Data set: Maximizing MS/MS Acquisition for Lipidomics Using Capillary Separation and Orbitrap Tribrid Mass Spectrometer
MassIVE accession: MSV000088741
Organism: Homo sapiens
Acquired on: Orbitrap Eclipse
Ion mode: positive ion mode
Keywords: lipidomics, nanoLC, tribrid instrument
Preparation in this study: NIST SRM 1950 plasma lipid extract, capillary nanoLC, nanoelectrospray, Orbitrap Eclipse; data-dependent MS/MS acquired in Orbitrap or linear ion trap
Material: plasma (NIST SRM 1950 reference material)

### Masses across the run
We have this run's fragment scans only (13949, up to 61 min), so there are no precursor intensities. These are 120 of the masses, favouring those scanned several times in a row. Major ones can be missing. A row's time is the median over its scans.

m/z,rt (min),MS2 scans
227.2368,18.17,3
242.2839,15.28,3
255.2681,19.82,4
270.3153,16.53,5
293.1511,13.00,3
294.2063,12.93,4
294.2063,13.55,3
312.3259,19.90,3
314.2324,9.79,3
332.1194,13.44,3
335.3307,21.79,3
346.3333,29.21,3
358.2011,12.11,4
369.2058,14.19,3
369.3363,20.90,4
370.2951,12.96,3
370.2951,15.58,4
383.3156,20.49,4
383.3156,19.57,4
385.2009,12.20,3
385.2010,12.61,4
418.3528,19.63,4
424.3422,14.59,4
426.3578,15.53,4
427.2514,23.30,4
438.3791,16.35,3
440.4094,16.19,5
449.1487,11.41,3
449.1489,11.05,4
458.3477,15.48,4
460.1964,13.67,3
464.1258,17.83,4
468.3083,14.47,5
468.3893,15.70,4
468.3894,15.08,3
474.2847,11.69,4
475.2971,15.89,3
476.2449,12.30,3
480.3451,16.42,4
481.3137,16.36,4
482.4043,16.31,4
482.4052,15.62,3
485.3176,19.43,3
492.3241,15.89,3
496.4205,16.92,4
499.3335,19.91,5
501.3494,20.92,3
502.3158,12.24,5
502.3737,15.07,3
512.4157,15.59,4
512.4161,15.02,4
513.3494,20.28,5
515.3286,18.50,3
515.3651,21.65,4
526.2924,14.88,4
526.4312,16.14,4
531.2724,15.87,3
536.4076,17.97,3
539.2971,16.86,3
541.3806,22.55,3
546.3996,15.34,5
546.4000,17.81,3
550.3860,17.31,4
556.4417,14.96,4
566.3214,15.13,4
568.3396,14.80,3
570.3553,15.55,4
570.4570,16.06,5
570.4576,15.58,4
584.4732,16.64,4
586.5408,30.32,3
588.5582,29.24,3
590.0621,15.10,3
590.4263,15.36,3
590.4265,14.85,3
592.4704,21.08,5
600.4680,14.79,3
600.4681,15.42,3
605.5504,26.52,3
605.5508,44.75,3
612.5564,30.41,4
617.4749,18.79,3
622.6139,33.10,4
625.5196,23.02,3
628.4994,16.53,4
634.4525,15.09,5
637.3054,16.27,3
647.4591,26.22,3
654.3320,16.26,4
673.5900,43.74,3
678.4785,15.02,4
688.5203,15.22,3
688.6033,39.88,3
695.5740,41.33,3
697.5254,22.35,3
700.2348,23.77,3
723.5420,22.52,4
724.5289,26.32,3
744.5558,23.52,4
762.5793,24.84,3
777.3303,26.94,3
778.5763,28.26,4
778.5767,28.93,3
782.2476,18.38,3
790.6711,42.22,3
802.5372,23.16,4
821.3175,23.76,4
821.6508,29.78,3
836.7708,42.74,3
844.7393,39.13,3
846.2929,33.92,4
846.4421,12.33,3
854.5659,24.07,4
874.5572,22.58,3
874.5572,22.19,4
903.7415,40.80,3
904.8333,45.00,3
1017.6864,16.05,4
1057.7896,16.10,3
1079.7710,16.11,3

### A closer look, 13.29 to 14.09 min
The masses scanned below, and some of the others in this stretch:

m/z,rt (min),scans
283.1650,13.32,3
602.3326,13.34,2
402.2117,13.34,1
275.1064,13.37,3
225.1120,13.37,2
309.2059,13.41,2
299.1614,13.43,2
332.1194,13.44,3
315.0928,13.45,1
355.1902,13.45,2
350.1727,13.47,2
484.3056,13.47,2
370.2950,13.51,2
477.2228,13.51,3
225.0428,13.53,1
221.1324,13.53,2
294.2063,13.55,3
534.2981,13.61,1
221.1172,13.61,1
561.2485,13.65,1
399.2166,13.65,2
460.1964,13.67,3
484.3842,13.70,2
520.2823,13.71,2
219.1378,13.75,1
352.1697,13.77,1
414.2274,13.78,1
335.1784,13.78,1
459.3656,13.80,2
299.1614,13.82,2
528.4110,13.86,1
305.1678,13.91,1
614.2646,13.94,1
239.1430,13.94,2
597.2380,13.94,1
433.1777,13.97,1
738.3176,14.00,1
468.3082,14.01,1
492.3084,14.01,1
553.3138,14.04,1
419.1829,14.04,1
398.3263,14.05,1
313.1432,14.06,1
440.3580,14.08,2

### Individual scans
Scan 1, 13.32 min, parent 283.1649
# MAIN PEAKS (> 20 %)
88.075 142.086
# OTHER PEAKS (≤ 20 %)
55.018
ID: Ion formula probably C14H23N2O4+.
Assigned peaks: 142.086 C7H12NO2+; 88.075 C4H10NO+; 55.018 C3H3O+

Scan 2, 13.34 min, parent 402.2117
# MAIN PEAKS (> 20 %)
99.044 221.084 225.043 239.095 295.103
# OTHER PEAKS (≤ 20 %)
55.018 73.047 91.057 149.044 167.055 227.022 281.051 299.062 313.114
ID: Likely siloxane background ion.

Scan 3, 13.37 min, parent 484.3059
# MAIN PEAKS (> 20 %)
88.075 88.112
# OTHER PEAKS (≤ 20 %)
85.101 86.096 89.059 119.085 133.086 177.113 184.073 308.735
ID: By mass alone: 133.086 C6H13O3+, 89.059 C4H9O2+, 88.112 C5H14N+, 88.075 C4H10NO+. Formula: undetermined. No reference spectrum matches.

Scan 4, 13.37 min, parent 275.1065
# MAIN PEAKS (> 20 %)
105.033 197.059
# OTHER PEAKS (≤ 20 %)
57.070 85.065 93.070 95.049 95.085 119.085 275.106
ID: Ion formula C19H15O2+; adduct and structure open. Class: Benzene and substituted derivatives.
Assigned peaks: 275.106 precursor; 197.059 C13H9O2+; 105.033 C7H5O+

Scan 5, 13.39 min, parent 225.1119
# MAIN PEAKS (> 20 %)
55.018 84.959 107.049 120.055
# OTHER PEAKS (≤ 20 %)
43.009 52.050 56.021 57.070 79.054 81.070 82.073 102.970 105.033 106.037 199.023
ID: Ion formula C12H17O4+; adduct and structure open. A better scan would help confirm this. Much of the strong signal is not assigned to this ion.

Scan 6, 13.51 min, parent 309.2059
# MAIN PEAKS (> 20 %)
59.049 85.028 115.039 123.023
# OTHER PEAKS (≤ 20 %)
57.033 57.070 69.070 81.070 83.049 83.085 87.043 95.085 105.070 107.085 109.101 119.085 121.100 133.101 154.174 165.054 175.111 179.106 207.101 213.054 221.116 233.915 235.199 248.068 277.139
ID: Ion formula C18H29O4+; adduct and structure open.
Assigned peaks: 221.116 C13H17O3+; 207.101 C12H15O3+; 179.106 C11H15O2+; 175.111 C12H15O+; 165.054 C9H9O3+; 133.101 C10H13+; 121.100 C9H13+; 119.085 C9H11+; 115.039 C5H7O3+; 109.101 C8H13+; 107.085 C8H11+; 105.070 C8H9+; 95.085 C7H11+; 87.043 C4H7O2+; 85.028 C4H5O2+; 83.085 C6H11+; 83.049 C5H7O+; 81.070 C6H9+; 69.070 C5H9+; 59.049 C3H7O+; 57.070 C4H9+; 57.033 C3H5O+

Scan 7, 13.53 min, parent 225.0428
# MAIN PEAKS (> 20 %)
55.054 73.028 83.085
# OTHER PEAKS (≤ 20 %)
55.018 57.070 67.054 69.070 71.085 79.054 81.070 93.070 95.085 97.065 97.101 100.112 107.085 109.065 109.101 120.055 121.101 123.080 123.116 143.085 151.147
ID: Candidate ion formulas, none certain: C7H13O6S+, score 0.75. The first would be C7H12O6S as [M+H]+. Assuming C7H13O6S+: fragment formulas: 95.085 C7H11+, 93.070 C7H9+, 83.085 C6H11+, 81.070 C6H9+, 73.028 C3H5O2+, 71.085 C5H11+, 69.070 C5H9+, 57.070 C4H9+, 55.054 C4H7+, 55.018 C3H3O+. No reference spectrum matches.

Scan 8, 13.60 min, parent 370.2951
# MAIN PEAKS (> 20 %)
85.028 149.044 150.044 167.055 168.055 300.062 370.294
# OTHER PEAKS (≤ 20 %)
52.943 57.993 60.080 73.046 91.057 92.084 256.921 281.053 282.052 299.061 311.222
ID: Fragments are those of a acylcarnitine. Mass fits CAR 14:1, C21H39NO4, as [M+H]+. The chain is known only by its carbons and double bonds.
Assigned peaks: 370.294 precursor; 311.222 C18H31O4+; 85.028 C4H5O2+; 60.080 C3H10N+; 57.993 CNO2+

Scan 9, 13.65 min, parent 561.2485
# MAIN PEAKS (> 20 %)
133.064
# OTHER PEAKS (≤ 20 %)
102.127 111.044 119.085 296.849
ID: By mass alone: 119.085 C9H11+, 102.127 C6H16N+. Candidate ion formulas, none certain: C21H41N2O15+, score 0.18. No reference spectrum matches.

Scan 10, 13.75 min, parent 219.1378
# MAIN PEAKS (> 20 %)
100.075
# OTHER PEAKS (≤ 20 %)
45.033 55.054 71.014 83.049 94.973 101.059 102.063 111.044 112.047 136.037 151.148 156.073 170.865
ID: By mass alone: 111.044 C6H7O2+, 101.059 C5H9O2+, 83.049 C5H7O+, 55.054 C4H7+, 45.033 C2H5O+. Formula: undetermined. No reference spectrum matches.

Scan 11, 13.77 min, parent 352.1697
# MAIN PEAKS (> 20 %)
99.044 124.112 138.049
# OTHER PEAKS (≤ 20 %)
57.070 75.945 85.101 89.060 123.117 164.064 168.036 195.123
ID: By mass alone: 124.112 C8H14N+, 123.117 C9H15+, 99.044 C5H7O2+, 89.060 C4H9O2+, 85.101 C6H13+, 57.070 C4H9+. Formula: undetermined. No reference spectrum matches.

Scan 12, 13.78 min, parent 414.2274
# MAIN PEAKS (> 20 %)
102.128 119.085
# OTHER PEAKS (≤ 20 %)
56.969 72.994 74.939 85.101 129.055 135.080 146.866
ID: Ion formula C24H32NO5+; adduct and structure open.
Assigned peaks: 135.080 C9H11O+; 129.055 C6H9O3+; 119.085 C9H11+; 85.101 C6H13+

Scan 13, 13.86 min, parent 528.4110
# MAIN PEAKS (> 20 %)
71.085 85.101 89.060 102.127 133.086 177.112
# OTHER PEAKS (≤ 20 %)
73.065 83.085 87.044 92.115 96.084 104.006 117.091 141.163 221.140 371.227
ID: Ion formula C26H58NO9+; adduct and structure open. Class: Organooxygen compounds.
Assigned peaks: 371.227 C16H35O9+; 177.112 C8H17O4+; 141.163 C10H21+; 133.086 C6H13O3+; 117.091 C6H13O2+; 89.060 C4H9O2+; 87.044 C4H7O2+; 85.101 C6H13+; 83.085 C6H11+; 73.065 C4H9O+; 71.085 C5H11+

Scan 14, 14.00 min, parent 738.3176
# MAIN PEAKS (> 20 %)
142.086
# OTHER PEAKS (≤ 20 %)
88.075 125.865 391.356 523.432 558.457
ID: By mass alone: 142.086 C7H12NO2+, 88.075 C4H10NO+. Candidate ion formulas, none certain: C32H52NO18+, score 0.67. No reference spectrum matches.

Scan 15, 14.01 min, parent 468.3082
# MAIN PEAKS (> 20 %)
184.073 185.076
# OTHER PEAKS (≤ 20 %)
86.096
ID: Ion formula C22H47NO7P+; adduct and structure open.
Assigned peaks: 184.073 C5H15NO4P+

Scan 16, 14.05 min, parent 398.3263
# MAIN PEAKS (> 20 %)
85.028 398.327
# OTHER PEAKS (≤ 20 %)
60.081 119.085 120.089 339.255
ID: Ion formula C23H44NO4+; adduct and structure open.
Assigned peaks: 398.327 precursor; 119.085 C9H11+; 85.028 C4H5O2+; 60.081 C3H10N+

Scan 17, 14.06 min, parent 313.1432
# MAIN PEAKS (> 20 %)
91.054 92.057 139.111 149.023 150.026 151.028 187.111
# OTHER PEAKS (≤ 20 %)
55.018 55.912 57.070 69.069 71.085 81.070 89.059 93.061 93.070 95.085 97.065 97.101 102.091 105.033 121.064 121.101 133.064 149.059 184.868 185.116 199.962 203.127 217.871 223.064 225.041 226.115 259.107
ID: Ion C19H21O4+, likely [M+H]+ of C19H20O4; structure open.
Chance of each structure for C19H20O4 [M+H]+: Benzyl butyl phthalate, CCCCOC(=O)c1ccccc1C(=O)OCc1ccccc1 (36%); none of these (64%)
Assigned peaks: 187.111 C13H15O+; 149.059 C9H9O2+; 149.023 C8H5O3+; 139.111 C9H15O+; 133.064 C9H9O+; 121.101 C9H13+; 121.064 C8H9O+; 97.101 C7H13+; 97.065 C6H9O+; 95.085 C7H11+; 93.070 C7H9+; 91.054 C7H7+; 81.070 C6H9+; 71.085 C5H11+; 69.069 C5H9+; 57.070 C4H9+; 55.018 C3H3O+

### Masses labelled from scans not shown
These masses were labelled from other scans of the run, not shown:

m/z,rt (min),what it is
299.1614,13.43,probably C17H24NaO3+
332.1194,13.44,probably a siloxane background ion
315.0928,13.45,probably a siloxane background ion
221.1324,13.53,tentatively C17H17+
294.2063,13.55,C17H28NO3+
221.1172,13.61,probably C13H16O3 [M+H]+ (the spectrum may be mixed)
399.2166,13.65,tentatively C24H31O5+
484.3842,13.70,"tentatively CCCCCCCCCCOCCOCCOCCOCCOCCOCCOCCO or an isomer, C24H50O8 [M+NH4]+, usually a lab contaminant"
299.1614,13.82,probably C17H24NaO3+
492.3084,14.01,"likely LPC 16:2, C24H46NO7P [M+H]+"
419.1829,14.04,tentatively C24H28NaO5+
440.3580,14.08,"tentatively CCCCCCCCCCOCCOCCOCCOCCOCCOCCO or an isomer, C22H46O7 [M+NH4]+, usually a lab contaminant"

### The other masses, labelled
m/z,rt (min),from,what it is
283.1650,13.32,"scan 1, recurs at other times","tentatively C14H23N2O4+ (perhaps background, or a peak's tail)"
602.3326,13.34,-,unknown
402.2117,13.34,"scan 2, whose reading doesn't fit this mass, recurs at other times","unknown (perhaps background, or a peak's tail)"
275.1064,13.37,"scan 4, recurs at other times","C19H15O2+ (perhaps background, or a peak's tail)"
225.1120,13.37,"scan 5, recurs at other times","probably C12H17O4+ (the spectrum may be mixed) (perhaps background, or a peak's tail)"
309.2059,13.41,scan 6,C18H29O4+
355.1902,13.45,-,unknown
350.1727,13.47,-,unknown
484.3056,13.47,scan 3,unknown
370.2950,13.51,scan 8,"CAR 14:1, C21H39NO4 [M+H]+"
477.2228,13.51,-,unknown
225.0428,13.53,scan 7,unknown
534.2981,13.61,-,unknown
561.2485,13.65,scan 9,unknown
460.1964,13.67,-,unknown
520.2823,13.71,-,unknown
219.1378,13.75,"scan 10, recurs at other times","unknown (perhaps background, or a peak's tail)"
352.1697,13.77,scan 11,unknown
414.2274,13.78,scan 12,C24H32NO5+
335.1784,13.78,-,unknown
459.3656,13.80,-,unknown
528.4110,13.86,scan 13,C26H58NO9+
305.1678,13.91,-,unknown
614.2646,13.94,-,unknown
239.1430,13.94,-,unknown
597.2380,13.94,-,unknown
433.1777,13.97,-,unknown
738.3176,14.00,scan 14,unknown
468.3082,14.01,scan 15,C22H47NO7P+
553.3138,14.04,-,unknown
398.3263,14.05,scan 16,C23H44NO4+
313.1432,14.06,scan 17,probably C19H20O4 [M+H]+